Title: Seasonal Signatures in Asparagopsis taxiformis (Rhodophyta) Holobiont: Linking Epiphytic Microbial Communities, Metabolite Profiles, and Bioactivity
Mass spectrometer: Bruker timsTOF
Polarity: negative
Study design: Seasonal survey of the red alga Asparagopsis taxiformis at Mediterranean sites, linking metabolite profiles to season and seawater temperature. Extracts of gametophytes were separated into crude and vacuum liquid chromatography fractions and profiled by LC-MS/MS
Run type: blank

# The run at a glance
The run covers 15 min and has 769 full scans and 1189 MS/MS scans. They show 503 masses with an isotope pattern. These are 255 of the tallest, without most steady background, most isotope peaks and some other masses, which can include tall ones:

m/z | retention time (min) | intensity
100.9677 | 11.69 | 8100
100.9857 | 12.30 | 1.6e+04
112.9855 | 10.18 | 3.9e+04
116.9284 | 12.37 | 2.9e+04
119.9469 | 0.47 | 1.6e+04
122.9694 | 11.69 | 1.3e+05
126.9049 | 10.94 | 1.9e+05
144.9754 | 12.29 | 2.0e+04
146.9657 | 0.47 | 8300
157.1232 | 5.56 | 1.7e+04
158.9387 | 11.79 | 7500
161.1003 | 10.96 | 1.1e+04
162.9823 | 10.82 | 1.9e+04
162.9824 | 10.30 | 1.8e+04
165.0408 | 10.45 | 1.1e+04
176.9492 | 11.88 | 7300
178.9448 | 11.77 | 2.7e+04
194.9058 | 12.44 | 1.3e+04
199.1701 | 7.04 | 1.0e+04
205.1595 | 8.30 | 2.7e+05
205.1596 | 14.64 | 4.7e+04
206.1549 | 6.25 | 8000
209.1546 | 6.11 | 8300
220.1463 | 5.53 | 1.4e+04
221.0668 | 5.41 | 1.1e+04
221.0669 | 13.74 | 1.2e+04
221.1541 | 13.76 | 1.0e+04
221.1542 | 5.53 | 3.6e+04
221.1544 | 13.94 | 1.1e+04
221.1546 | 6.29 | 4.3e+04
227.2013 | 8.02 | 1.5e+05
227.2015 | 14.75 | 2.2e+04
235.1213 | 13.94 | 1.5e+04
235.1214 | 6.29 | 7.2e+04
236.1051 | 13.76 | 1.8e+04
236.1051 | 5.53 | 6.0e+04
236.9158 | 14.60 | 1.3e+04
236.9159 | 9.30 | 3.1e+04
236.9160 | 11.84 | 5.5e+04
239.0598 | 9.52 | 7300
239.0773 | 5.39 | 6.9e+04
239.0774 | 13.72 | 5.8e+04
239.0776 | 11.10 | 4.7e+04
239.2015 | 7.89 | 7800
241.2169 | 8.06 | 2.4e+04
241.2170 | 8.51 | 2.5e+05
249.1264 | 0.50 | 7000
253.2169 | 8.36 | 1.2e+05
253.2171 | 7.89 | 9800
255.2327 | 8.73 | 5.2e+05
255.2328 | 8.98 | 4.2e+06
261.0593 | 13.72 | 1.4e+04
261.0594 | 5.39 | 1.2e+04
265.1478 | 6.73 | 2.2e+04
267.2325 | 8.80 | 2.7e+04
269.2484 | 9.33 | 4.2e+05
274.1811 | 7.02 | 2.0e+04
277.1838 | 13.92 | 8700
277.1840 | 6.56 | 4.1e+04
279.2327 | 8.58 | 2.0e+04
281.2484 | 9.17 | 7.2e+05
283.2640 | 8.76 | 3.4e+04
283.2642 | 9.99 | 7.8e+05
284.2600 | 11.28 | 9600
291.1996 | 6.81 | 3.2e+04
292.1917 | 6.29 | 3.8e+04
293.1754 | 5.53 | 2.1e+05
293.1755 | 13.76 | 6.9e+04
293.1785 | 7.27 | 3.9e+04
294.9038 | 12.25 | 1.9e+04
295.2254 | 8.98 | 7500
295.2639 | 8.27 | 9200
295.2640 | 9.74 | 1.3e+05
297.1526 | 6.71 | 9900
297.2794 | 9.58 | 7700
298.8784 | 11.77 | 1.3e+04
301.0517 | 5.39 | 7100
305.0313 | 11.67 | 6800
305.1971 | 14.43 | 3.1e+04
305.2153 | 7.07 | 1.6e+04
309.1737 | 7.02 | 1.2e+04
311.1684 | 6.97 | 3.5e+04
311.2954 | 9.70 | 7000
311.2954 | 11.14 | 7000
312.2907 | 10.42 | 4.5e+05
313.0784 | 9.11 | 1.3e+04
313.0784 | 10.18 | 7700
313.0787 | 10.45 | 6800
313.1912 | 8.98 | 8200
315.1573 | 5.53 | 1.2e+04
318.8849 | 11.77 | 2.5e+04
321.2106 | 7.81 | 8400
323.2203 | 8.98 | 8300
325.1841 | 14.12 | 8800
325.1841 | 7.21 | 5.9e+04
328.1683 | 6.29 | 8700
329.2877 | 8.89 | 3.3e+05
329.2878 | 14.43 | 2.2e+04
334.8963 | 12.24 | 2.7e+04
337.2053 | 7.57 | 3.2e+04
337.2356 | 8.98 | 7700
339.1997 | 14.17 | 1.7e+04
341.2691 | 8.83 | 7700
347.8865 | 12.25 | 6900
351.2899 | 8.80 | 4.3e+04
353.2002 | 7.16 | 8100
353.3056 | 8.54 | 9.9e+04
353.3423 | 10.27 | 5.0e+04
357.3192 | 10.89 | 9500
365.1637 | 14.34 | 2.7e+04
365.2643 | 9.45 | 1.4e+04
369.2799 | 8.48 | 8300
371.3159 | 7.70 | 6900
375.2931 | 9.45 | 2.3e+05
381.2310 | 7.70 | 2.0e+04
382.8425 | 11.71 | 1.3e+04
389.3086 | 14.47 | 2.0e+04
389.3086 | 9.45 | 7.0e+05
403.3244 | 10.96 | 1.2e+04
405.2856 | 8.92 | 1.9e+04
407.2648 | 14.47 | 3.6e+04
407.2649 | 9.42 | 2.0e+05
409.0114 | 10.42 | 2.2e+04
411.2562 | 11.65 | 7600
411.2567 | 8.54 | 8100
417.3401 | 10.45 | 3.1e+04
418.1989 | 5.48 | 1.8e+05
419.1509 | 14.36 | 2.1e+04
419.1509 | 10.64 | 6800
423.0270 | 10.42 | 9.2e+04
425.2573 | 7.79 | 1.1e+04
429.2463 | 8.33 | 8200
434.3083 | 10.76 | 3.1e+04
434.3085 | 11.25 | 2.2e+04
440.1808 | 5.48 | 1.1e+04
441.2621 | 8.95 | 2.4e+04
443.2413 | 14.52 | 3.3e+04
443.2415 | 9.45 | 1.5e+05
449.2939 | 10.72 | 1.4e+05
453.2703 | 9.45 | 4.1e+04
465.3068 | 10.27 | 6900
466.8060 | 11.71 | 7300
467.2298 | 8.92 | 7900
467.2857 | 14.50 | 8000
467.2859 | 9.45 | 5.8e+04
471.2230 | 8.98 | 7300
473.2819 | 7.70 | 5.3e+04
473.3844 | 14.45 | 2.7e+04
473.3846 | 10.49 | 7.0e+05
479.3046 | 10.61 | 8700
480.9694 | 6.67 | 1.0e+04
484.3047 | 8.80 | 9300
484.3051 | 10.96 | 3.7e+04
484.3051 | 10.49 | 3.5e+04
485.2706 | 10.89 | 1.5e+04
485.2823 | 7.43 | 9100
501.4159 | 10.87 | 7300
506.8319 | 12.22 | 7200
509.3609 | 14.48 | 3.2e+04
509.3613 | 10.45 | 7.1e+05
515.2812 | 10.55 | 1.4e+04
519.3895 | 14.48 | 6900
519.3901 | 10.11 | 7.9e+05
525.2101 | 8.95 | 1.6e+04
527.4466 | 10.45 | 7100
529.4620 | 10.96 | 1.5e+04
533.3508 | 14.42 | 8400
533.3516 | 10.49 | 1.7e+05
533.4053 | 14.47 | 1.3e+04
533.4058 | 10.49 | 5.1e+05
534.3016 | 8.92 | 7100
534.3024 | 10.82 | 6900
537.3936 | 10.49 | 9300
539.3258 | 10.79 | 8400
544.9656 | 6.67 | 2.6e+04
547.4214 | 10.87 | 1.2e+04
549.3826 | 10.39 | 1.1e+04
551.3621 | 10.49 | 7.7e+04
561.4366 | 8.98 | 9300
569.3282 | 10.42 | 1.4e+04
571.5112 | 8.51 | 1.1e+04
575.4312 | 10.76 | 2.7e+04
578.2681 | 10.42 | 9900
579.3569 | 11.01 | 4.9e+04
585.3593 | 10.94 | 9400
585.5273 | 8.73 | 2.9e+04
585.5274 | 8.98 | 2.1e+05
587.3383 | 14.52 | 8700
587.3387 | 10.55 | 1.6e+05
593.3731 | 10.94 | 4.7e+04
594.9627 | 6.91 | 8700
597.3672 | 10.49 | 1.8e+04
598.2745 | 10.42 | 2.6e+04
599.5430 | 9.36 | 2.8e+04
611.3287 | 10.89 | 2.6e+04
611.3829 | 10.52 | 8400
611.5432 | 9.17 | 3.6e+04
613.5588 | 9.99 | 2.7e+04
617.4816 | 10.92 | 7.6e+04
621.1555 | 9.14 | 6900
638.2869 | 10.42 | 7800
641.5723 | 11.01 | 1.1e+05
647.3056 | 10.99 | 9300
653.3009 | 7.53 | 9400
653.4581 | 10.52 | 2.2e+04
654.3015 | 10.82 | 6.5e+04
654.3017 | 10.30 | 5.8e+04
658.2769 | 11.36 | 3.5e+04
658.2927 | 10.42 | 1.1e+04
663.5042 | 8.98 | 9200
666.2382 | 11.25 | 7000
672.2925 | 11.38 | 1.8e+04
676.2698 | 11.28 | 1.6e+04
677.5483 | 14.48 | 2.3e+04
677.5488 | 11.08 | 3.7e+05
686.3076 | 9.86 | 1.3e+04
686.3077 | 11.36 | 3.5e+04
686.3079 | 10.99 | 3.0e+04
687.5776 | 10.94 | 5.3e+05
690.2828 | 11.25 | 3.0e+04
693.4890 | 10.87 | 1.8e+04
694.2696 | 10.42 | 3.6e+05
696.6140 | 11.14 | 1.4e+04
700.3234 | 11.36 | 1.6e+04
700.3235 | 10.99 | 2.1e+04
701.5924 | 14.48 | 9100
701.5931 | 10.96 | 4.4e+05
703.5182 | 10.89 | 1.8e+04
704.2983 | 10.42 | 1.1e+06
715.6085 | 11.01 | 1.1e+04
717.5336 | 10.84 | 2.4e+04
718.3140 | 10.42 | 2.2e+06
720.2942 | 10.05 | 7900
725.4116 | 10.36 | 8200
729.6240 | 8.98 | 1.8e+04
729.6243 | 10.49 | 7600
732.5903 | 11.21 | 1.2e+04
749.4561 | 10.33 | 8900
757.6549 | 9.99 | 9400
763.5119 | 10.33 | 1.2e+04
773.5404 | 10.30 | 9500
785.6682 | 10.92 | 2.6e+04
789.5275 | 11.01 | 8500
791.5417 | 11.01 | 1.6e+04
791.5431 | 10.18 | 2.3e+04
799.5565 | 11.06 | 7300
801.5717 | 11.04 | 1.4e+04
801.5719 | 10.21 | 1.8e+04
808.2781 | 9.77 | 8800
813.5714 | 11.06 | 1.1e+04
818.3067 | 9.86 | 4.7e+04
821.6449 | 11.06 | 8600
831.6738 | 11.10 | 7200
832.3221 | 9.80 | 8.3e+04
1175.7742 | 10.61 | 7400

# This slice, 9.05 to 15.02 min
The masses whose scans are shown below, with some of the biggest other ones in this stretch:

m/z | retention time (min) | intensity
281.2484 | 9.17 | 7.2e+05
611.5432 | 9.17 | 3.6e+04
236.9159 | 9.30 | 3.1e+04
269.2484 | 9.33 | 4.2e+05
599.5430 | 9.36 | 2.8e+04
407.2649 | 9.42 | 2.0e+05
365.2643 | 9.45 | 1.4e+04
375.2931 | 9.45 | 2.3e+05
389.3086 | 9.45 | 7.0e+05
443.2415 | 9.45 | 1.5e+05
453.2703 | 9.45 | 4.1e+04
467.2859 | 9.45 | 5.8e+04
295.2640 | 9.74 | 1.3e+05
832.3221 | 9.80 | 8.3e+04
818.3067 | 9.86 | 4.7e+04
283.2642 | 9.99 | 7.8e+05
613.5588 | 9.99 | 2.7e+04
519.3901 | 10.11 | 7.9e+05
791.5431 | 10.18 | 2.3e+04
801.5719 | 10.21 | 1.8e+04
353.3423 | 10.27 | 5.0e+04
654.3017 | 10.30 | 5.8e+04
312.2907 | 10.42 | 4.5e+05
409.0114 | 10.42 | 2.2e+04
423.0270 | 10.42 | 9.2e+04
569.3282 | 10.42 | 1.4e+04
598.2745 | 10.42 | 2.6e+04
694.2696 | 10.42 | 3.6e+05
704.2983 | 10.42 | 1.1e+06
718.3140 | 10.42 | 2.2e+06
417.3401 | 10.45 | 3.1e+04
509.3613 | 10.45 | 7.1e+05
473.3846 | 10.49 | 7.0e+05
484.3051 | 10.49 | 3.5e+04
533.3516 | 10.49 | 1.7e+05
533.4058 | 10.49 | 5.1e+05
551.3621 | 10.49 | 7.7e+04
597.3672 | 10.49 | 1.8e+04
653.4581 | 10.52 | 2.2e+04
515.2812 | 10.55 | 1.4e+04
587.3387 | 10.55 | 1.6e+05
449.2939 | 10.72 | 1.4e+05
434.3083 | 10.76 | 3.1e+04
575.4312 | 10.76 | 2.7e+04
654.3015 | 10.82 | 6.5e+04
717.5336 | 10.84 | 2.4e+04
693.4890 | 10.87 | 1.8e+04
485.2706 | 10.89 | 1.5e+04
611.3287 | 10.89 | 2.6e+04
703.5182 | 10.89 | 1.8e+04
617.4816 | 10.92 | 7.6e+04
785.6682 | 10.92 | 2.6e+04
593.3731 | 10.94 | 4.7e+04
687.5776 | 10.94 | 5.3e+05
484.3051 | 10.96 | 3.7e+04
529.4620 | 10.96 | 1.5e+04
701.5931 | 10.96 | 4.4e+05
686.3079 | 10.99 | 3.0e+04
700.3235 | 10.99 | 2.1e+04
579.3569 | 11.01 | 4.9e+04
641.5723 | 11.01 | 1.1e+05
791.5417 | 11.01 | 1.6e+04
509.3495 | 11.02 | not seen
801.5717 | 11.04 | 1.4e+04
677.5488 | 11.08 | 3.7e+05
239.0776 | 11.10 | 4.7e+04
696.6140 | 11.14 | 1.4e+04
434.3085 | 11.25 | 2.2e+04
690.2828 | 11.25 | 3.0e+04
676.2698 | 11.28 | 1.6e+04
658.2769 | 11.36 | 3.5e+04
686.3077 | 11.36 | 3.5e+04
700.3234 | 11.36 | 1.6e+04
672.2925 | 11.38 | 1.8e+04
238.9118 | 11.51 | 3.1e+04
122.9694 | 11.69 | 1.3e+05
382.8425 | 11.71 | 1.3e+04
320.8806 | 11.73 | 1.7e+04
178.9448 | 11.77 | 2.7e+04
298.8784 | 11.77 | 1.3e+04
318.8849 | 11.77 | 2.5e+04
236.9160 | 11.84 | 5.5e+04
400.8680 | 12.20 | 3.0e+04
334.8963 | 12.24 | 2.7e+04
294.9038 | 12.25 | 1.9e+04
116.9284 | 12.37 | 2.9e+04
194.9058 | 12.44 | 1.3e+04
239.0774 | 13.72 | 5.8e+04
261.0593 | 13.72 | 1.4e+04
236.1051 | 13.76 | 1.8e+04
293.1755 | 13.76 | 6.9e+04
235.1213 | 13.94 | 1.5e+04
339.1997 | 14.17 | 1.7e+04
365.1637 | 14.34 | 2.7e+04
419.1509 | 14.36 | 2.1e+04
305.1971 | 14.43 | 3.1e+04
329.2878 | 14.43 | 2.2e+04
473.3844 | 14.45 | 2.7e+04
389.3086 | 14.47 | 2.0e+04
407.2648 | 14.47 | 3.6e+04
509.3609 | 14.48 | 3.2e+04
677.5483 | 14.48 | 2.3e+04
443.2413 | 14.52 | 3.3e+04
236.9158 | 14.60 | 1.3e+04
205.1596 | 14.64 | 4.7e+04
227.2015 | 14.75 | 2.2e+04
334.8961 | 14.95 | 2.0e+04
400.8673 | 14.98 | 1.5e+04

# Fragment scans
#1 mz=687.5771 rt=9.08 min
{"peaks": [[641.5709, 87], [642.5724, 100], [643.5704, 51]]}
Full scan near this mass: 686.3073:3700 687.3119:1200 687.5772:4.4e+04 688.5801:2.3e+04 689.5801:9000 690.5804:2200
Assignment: Reads as inorganic or metal-containing ion. Confidence 0.80.

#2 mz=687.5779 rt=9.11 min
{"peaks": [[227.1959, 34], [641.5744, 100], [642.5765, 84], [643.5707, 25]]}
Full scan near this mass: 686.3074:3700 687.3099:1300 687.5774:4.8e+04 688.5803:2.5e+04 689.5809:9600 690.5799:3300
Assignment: Reads as inorganic or metal-containing ion. Confidence 0.80.

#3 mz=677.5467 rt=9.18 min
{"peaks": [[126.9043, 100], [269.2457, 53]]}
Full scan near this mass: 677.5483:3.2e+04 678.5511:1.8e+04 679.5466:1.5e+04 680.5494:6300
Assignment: Reads as inorganic or metal-containing ion. This scan alone may not settle the call. Confidence 0.78.

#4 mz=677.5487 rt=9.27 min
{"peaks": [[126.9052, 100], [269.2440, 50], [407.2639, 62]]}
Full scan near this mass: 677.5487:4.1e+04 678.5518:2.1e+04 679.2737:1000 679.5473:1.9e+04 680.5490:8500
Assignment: Reads as inorganic or metal-containing ion. This scan alone may not settle the call. Confidence 0.78.

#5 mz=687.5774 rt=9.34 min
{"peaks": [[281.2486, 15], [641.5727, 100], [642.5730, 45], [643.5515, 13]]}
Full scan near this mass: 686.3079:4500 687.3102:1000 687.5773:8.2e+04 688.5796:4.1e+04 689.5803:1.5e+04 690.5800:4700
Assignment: Losses from the precursor: CH2O2 to 641.5727. Ion formula probably C40H79O8-. This scan alone may not settle the call. Confidence 0.86.

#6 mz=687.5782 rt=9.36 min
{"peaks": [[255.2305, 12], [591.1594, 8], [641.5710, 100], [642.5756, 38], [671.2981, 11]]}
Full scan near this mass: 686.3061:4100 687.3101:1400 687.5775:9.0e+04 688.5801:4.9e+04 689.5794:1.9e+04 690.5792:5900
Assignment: Losses from the precursor: CH2O2 to 641.5710. Ion formula probably C40H79O8-. This scan alone may not settle the call. Confidence 0.86.

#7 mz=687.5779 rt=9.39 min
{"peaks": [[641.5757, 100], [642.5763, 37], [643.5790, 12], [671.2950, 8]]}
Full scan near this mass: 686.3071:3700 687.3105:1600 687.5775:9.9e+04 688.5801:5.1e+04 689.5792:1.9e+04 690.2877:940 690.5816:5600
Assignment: Reads as inorganic or metal-containing ion. Confidence 0.80.

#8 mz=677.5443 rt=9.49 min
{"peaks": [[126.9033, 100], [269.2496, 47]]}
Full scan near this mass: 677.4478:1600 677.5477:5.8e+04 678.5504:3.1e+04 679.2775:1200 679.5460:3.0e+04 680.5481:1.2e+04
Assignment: Reads as inorganic or metal-containing ion. This scan alone may not settle the call. Confidence 0.78.

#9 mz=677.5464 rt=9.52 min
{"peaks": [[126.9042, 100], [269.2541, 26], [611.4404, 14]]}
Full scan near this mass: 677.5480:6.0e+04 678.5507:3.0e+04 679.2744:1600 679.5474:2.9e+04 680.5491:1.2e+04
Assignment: Reads as inorganic or metal-containing ion. This scan alone may not settle the call. Confidence 0.78.

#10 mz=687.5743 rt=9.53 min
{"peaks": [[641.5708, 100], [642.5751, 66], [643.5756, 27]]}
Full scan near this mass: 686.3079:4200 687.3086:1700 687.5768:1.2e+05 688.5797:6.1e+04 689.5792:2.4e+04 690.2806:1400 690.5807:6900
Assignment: Reads as inorganic or metal-containing ion. Confidence 0.80.

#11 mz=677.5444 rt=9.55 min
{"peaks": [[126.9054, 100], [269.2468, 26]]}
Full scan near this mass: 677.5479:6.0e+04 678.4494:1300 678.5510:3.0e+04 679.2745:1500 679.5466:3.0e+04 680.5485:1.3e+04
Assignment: Reads as inorganic or metal-containing ion. This scan alone may not settle the call. Confidence 0.78.

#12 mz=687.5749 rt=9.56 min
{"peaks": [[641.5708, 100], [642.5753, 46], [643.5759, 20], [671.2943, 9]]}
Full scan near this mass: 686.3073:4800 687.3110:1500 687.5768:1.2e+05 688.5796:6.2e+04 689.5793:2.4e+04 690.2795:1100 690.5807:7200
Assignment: Reads as inorganic or metal-containing ion. Confidence 0.80.

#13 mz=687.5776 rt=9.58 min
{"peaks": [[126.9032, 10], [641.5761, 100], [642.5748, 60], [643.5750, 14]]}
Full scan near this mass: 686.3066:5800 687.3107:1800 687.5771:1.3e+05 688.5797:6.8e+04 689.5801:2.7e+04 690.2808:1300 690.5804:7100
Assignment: Reads as inorganic or metal-containing ion. Confidence 0.80.

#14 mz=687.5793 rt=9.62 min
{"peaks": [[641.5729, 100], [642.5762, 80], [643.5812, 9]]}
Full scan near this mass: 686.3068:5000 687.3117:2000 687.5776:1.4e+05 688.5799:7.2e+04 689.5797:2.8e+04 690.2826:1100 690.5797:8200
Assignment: Reads as inorganic or metal-containing ion. Confidence 0.80.

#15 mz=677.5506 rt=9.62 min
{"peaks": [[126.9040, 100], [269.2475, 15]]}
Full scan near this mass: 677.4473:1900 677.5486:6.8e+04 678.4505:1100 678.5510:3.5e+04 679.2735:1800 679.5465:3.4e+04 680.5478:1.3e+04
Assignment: Reads as inorganic or metal-containing ion. This scan alone may not settle the call. Confidence 0.78.

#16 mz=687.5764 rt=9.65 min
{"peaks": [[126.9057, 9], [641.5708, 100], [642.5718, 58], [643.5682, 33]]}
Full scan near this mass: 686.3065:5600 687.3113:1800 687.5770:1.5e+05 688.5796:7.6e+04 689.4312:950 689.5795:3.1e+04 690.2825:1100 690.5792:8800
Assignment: Reads as inorganic or metal-containing ion. Confidence 0.80.

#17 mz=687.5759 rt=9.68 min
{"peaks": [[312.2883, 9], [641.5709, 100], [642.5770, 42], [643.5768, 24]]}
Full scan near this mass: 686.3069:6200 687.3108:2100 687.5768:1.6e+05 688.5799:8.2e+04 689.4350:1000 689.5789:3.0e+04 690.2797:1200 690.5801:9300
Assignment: Reads as inorganic or metal-containing ion. Confidence 0.80.

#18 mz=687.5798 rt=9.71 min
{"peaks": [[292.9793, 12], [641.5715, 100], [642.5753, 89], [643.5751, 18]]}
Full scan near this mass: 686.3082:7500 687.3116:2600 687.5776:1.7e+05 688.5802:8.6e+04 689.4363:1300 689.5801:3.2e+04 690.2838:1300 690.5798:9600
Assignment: Reads as inorganic or metal-containing ion. Confidence 0.80.

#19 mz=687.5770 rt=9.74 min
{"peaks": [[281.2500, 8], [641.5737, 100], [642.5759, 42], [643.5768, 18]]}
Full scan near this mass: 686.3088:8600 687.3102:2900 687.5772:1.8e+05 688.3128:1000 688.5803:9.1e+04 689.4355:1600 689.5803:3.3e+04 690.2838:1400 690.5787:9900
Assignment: Reads as inorganic or metal-containing ion. Confidence 0.80.

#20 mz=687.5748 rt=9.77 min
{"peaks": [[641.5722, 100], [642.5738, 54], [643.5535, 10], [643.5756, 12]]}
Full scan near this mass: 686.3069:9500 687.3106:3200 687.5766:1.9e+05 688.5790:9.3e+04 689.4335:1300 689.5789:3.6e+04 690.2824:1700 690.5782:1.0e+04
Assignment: Reads as inorganic or metal-containing ion. Confidence 0.80.

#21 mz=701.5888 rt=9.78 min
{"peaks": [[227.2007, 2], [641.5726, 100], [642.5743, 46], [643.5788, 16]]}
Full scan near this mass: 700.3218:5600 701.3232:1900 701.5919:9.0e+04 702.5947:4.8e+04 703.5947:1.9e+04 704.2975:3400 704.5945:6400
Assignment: Formula candidates: C41H82O6P-, score 0.27. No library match.

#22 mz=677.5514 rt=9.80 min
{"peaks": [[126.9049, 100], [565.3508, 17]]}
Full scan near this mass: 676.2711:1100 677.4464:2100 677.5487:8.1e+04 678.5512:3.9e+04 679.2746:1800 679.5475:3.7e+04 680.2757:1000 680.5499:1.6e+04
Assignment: Reads as inorganic or metal-containing ion. This scan alone may not settle the call. Confidence 0.78.

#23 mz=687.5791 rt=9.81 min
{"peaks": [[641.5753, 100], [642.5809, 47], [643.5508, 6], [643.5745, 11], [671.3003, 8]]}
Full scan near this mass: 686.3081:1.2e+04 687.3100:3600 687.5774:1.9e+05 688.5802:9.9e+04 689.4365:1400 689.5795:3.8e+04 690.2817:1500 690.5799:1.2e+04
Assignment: Reads as inorganic or metal-containing ion. Confidence 0.80.

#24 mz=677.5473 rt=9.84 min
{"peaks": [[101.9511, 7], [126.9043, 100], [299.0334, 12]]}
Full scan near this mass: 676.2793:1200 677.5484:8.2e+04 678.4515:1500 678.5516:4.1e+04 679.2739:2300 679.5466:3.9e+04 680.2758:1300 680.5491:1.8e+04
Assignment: Reads as inorganic or metal-containing ion. This scan alone may not settle the call. Confidence 0.78.

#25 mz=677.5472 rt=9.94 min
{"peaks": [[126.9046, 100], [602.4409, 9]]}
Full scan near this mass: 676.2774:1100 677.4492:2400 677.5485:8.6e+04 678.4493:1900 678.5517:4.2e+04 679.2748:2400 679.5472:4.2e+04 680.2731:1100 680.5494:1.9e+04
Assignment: Reads as inorganic or metal-containing ion. This scan alone may not settle the call. Confidence 0.78.

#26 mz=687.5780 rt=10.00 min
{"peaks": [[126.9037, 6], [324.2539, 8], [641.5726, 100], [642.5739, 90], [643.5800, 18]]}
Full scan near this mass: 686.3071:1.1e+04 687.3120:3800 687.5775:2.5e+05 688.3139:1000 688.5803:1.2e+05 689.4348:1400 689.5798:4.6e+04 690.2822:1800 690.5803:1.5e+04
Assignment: Reads as inorganic or metal-containing ion. Confidence 0.80.

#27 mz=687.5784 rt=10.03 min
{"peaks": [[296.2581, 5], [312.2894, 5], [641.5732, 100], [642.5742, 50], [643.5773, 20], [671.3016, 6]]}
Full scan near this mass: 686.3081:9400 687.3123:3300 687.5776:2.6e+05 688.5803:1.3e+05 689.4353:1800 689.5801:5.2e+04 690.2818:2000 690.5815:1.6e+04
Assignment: Reads as inorganic or metal-containing ion. Confidence 0.80.

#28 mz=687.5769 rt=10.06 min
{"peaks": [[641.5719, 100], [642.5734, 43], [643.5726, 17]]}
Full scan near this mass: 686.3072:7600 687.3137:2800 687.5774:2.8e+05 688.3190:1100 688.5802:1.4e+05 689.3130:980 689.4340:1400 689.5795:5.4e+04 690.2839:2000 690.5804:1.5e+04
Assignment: Reads as inorganic or metal-containing ion. Confidence 0.80.

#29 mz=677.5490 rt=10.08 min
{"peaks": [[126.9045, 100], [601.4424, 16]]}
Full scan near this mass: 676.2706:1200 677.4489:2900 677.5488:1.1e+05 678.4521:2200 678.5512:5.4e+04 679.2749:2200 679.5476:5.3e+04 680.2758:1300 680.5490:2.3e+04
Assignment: Reads as inorganic or metal-containing ion. This scan alone may not settle the call. Confidence 0.78.

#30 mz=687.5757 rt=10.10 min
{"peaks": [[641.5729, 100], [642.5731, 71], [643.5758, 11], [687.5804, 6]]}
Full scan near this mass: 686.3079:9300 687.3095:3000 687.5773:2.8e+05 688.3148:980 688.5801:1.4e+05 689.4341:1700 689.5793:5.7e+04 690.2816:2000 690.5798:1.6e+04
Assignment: Reads as inorganic or metal-containing ion. Confidence 0.80.

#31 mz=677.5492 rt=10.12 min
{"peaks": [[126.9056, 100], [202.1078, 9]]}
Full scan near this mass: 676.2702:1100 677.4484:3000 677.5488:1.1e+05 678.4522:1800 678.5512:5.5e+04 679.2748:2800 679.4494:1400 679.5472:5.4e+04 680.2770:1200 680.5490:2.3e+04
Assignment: Reads as inorganic or metal-containing ion. This scan alone may not settle the call. Confidence 0.78.

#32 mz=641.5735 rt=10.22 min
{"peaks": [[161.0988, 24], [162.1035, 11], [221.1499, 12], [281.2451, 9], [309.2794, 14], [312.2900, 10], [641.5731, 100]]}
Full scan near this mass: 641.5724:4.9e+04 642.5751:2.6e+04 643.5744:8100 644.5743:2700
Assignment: This mass peaks at the same time as that of scan 5, whose fragments include this mass, so it may be a piece broken off in the ion source. From this scan alone: Ion formula probably C39H77O6-. This scan alone may not settle the call.

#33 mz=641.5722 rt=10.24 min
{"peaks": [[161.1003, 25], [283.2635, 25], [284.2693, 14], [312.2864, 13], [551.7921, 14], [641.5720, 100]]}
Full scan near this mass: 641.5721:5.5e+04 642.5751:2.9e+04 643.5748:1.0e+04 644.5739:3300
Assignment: This mass peaks at the same time as that of scan 5, which has this ion among its fragments, so it may be a piece formed before the scan. Without that clue: Ion formula probably C39H77O6-.

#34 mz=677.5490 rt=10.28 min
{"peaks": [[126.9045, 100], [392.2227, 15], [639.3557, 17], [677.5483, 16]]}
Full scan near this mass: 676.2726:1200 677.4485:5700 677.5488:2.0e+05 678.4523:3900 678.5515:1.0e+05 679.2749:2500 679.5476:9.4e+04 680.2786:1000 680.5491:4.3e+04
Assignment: Reads as inorganic or metal-containing ion. This scan alone may not settle the call. Confidence 0.78.

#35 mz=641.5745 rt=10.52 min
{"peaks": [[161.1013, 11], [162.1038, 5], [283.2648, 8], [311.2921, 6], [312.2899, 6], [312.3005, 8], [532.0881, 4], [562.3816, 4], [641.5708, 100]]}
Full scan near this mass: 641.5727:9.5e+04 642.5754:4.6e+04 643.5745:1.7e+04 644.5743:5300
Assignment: This mass peaks at the same time as that of scan 5, which has this ion among its fragments, so it may be a piece broken off in the ion source. From this scan alone: Ion formula probably C39H77O6-. This scan alone may not settle the call.

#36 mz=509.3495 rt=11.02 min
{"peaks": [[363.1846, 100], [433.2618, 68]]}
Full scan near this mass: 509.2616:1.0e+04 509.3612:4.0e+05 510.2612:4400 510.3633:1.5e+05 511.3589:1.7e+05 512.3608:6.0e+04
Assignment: Ion formula C29H49O7-; adduct and structure open. This ion alone may not settle the call. Much of the strong signal is not assigned to this ion.

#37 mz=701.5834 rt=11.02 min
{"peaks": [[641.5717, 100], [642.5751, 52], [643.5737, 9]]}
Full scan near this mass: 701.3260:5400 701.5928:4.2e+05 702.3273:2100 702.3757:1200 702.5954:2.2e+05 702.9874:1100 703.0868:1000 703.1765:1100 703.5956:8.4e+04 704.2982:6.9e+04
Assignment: Formula candidates: C41H82O6P-, score 0.19. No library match.

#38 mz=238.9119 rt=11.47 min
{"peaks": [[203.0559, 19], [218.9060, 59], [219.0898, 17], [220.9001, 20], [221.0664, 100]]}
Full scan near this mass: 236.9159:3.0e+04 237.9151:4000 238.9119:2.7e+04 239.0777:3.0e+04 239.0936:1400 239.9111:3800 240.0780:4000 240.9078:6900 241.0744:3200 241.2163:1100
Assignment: Losses from the precursor: HF to 218.9060. No confident formula. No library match. The spectrum may be mixed.

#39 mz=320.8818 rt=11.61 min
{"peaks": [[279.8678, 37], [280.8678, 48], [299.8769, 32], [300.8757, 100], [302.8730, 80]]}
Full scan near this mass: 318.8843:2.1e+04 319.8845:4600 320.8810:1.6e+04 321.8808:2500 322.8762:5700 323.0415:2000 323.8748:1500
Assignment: Reads as inorganic or metal-containing ion. Confidence 0.80.

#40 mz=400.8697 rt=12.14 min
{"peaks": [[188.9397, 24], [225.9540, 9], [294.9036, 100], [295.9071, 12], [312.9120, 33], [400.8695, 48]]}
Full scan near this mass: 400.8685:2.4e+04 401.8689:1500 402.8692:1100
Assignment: Reads as inorganic or metal-containing ion. Confidence 0.80.

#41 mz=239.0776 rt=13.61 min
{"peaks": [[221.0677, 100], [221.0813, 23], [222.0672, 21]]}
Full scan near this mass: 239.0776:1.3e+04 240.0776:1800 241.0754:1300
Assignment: Losses from the precursor: H2O to 221.0677. C8H15O8-; most likely C8H16O8 as [M-H]-. No structure assigned. This scan alone may not settle the call. Confidence 0.78.

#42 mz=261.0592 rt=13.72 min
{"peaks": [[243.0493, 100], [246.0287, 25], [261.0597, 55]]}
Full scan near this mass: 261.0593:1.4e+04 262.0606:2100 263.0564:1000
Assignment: Comes out with scan 41, and together they fit one molecule, C8H16O8, as [M-H]- there and [M+Na-2H]- here. So this ion is probably C8H14NaO8-.

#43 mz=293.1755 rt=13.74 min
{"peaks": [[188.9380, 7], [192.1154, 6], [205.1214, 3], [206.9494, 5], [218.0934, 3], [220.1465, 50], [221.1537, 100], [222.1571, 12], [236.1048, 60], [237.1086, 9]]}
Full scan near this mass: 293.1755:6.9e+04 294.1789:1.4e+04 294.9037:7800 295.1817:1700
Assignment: Ion formula C17H25O4-; adduct and structure open.

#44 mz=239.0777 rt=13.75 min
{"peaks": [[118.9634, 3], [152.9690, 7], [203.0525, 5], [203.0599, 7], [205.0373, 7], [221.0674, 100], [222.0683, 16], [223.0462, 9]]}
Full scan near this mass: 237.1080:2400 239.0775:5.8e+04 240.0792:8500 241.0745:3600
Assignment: Losses from the precursor: H2O to 221.0674. C8H15O8-; most likely C8H16O8 as [M-H]-. No structure assigned. This scan alone may not settle the call. Confidence 0.77.
Possible structures for C8H16O8 [M-H]- (probability):
  3,4,5,6,7,8-hexahydroxyoctanoic acid, O=C(O)CC(O)C(O)C(O)C(O)C(O)CO (0.05)
  cyclooctane-1,2,3,4,5,6,7,8-octol, OC1C(O)C(O)C(O)C(O)C(O)C(O)C1O (0.05)
  2,4,5,6,7,8-hexahydroxyoctanoic acid, O=C(O)C(O)CC(O)C(O)C(O)C(O)CO (in silico) (0.03)
  something else (0.87)

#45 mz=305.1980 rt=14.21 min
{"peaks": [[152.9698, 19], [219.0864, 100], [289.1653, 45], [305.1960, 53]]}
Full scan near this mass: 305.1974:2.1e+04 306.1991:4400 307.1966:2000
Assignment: Ion formula probably C15H29O6-. This scan alone may not settle the call.

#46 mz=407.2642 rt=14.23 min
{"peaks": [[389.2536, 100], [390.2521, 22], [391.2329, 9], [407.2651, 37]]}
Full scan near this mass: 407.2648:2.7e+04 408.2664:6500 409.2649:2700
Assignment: Losses from the precursor: H2O to 389.2536. Ion formula probably C20H39O8-. This scan alone may not settle the call. Confidence 0.80.

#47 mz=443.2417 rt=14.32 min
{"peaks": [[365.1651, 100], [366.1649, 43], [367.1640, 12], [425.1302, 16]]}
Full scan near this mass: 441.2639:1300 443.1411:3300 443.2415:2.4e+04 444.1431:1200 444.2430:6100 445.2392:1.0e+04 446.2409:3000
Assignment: Ion formula probably C20H40ClO8-. This ion alone may not settle the call. Much of the strong signal is not assigned to this ion.

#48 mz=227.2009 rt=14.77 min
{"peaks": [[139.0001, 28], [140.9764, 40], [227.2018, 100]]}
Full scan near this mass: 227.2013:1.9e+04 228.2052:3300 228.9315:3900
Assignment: Ion formula probably C14H27O2-. This scan alone may not settle the call.

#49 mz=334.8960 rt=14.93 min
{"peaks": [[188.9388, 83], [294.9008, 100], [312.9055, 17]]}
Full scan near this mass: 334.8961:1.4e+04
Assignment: Reads as inorganic or metal-containing ion. Confidence 0.80.

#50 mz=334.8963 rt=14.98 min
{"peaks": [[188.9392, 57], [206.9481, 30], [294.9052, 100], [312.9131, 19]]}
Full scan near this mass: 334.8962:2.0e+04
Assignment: Reads as inorganic or metal-containing ion. Confidence 0.80.

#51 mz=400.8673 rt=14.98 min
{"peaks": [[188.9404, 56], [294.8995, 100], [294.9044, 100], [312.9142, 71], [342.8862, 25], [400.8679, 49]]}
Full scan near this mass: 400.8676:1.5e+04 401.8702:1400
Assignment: Reads as inorganic or metal-containing ion. Confidence 0.80.

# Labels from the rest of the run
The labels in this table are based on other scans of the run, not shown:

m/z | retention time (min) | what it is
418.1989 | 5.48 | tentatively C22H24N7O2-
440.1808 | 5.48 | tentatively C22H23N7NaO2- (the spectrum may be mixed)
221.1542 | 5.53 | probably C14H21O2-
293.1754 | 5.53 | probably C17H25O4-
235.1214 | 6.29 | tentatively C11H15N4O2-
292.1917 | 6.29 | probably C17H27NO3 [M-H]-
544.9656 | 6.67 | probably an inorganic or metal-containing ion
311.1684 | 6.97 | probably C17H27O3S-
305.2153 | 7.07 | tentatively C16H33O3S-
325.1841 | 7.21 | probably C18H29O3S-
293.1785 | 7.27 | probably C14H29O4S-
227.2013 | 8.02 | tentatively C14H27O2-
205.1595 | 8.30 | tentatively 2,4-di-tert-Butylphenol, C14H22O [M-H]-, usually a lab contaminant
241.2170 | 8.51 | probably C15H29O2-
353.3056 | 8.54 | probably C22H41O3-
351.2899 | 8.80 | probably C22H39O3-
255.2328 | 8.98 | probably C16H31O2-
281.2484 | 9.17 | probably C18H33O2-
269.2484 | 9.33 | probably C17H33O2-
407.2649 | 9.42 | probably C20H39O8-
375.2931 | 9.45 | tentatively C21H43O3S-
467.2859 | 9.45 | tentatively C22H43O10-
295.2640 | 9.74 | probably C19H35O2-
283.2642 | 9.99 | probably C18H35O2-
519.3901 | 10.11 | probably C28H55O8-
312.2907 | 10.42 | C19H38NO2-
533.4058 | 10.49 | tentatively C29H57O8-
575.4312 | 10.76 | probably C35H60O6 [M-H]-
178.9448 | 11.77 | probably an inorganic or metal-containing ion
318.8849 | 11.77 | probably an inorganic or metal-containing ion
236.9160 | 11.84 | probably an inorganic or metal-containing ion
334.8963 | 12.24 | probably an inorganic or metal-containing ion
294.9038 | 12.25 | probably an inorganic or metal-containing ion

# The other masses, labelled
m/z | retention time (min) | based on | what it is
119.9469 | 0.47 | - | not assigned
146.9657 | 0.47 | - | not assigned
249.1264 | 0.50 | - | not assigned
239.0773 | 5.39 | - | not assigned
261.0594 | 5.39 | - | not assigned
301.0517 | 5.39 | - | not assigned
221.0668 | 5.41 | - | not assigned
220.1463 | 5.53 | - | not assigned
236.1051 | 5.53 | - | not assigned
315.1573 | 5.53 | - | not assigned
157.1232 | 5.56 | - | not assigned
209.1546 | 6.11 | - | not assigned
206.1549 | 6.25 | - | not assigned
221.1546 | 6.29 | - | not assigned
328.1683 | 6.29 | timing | probably [M+Cl]- of the molecule that gives 292.1917 (C17H27NO3)
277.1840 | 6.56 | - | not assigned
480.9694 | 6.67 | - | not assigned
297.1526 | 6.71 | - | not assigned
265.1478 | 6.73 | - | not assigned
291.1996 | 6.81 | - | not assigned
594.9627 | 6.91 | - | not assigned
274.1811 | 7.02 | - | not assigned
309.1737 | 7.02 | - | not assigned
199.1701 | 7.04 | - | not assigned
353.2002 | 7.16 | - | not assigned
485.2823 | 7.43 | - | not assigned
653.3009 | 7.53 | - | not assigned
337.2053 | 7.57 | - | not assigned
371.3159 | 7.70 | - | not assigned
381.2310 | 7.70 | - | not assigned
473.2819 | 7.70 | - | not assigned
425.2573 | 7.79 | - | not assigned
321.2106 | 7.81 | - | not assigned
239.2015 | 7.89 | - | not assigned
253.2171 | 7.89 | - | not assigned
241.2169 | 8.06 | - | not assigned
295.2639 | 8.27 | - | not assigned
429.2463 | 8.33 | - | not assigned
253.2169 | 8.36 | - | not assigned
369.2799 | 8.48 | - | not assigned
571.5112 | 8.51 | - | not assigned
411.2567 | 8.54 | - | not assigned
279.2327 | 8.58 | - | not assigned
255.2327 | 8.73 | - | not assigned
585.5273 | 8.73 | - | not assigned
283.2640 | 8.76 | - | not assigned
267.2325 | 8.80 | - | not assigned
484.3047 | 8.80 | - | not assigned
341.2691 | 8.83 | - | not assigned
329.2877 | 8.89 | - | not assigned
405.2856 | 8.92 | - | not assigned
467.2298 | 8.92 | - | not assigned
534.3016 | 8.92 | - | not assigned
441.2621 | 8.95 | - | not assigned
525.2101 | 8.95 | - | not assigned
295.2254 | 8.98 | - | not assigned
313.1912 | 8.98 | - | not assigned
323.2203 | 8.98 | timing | probably [M-H+HCOONa]- of the molecule that gives 255.2328 (C16H32O2)
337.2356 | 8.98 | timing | probably [M-H+CH3COONa]- of the molecule that gives 255.2328 (C16H32O2)
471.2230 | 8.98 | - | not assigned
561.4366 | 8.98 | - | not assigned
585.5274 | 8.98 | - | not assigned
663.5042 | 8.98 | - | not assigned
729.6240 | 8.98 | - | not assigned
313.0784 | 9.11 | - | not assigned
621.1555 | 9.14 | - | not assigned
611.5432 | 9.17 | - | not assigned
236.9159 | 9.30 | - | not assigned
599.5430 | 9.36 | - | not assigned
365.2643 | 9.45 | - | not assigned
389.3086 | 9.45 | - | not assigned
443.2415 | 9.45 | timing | probably [M+Cl]- of the molecule that gives 407.2649 (C20H40O8)
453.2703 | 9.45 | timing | probably [M+HCOO]- of the molecule that gives 407.2649 (C20H40O8)
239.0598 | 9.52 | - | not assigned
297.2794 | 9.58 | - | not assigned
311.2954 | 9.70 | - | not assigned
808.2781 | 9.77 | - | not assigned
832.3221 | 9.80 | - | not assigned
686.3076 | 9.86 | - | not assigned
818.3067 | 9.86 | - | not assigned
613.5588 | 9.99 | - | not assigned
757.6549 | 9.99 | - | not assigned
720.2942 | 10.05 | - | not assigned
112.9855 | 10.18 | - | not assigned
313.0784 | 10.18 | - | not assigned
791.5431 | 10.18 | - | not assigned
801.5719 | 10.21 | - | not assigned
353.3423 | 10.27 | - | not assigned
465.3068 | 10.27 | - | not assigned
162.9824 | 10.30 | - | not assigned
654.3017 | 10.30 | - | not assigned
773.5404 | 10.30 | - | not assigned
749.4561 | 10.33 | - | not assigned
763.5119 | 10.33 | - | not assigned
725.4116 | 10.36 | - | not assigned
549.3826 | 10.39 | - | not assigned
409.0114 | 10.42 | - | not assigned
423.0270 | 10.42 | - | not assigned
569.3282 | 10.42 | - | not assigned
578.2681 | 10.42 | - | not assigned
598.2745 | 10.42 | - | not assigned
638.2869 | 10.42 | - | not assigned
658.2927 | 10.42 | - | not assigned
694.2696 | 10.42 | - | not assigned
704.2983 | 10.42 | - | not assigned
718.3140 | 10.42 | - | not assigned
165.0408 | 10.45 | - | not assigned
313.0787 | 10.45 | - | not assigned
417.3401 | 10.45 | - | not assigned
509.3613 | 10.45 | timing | probably [M+Cl]- of the molecule that gives 533.4058 (tentatively C27H54O6)
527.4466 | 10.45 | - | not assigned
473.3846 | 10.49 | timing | probably [M-H]- of the molecule that gives 533.4058 (tentatively C27H54O6)
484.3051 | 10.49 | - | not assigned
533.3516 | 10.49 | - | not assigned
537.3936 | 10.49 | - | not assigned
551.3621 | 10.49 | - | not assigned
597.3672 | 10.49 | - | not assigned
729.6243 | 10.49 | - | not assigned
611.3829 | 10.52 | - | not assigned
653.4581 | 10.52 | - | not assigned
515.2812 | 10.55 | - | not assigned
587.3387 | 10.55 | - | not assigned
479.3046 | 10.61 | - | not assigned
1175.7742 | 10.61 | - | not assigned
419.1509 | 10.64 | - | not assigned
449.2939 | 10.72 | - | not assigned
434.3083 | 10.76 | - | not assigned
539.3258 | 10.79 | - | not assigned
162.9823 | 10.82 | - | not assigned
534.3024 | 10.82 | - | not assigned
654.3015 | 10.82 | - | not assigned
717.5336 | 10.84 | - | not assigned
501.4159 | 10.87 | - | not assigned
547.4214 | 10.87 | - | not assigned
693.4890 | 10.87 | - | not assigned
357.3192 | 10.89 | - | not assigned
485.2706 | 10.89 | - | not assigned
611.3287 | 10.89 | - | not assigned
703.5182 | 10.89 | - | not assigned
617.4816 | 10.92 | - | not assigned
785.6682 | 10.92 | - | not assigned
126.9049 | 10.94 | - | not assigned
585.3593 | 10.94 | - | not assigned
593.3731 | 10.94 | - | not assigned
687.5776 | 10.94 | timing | probably [M+HCOO]- of the molecule that gives 641.5723 (tentatively C39H78O6)
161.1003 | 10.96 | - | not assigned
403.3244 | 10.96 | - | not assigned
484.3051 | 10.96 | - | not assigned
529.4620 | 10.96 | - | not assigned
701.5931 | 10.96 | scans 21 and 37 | not assigned
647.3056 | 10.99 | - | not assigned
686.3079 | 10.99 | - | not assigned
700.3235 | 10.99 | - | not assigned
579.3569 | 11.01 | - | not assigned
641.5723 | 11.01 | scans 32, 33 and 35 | tentatively C39H77O6-, which with 687.5776 and 677.5488 fits [M-H]- of C39H78O6
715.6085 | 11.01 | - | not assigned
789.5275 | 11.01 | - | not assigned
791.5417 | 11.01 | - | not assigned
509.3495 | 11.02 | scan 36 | probably C29H49O7- (the spectrum may be mixed) (not in the survey scan, so doubtful)
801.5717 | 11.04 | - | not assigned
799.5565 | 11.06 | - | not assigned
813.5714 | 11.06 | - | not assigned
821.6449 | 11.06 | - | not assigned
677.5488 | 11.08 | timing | probably [M+Cl]- of the molecule that gives 641.5723 (tentatively C39H78O6)
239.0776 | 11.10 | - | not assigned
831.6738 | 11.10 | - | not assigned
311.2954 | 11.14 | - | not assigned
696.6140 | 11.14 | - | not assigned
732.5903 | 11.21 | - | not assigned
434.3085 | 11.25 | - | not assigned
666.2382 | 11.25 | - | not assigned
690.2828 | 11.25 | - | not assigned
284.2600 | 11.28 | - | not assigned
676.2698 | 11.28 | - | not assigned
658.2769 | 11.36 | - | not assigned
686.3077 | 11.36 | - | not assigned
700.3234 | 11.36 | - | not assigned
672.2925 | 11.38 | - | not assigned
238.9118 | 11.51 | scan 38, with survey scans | probably an isotope peak of 236.9161
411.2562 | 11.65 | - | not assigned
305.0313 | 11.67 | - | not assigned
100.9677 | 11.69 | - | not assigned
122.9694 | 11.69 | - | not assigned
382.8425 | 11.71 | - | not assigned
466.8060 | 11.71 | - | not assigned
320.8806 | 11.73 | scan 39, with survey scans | probably an isotope peak of 318.8849
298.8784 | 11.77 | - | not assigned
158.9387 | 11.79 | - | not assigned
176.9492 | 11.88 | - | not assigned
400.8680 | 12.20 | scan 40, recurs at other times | probably an inorganic or metal-containing ion (perhaps background, or a peak's tail)
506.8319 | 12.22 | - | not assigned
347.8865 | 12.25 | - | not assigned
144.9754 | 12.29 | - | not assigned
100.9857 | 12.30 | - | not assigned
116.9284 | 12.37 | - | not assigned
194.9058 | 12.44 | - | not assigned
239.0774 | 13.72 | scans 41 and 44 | probably C8H16O8 [M-H]-
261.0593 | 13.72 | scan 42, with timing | probably [M+Na-2H]- of the molecule that gives 239.0774 (C8H16O8)
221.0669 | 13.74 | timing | probably [M-H-H2O]- of the molecule that gives 239.0774 (C8H16O8)
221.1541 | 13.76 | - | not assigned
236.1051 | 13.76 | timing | probably an in-source fragment of the molecule that gives 293.1755 (C17H25O4-)
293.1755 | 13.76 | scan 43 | probably C17H25O4-
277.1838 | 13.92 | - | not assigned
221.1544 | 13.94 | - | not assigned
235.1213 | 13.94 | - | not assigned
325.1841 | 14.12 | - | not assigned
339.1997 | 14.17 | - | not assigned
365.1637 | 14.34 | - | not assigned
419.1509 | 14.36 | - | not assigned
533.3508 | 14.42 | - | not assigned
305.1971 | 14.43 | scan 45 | tentatively C15H29O6-
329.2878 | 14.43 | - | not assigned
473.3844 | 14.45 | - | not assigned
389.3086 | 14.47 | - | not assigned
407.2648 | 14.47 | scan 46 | tentatively C20H39O8-
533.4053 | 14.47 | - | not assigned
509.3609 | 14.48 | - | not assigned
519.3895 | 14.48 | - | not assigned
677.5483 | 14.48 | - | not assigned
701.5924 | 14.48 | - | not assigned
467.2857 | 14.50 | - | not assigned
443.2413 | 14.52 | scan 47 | tentatively C20H40ClO8- (the spectrum may be mixed)
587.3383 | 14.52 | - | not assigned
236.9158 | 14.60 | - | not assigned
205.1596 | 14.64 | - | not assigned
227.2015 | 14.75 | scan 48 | tentatively C14H27O2-
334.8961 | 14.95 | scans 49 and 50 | probably an inorganic or metal-containing ion
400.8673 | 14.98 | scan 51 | probably an inorganic or metal-containing ion

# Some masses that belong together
- At 6.29 min, 2 masses probably come from one molecule, C17H27NO3: 292.1917 [M-H]- and 328.1683 [M+Cl]-.
- At 8.98 min, 3 masses probably come from one molecule, C16H32O2: 255.2328 [M-H]-, 323.2203 [M-H+HCOONa]- and 337.2356 [M-H+CH3COONa]-.
- At 9.42 min, 3 masses probably come from one molecule, C20H40O8: 407.2649 [M-H]-, 453.2703 [M+HCOO]- and 443.2415 [M+Cl]-.
- At 10.49 min, 3 masses probably come from one molecule, C27H54O6: 533.4058 [M+CH3COO]-, 473.3846 [M-H]- and 509.3613 [M+Cl]-.
- At 11.01 min, 3 masses probably come from one molecule, C39H78O6: 641.5723 [M-H]-, 687.5776 [M+HCOO]- and 677.5488 [M+Cl]-.
- At 13.72 min, 3 masses probably come from one molecule, C8H16O8: 239.0774 [M-H]-, 261.0593 [M+Na-2H]- and 221.0669 [M-H-H2O]-.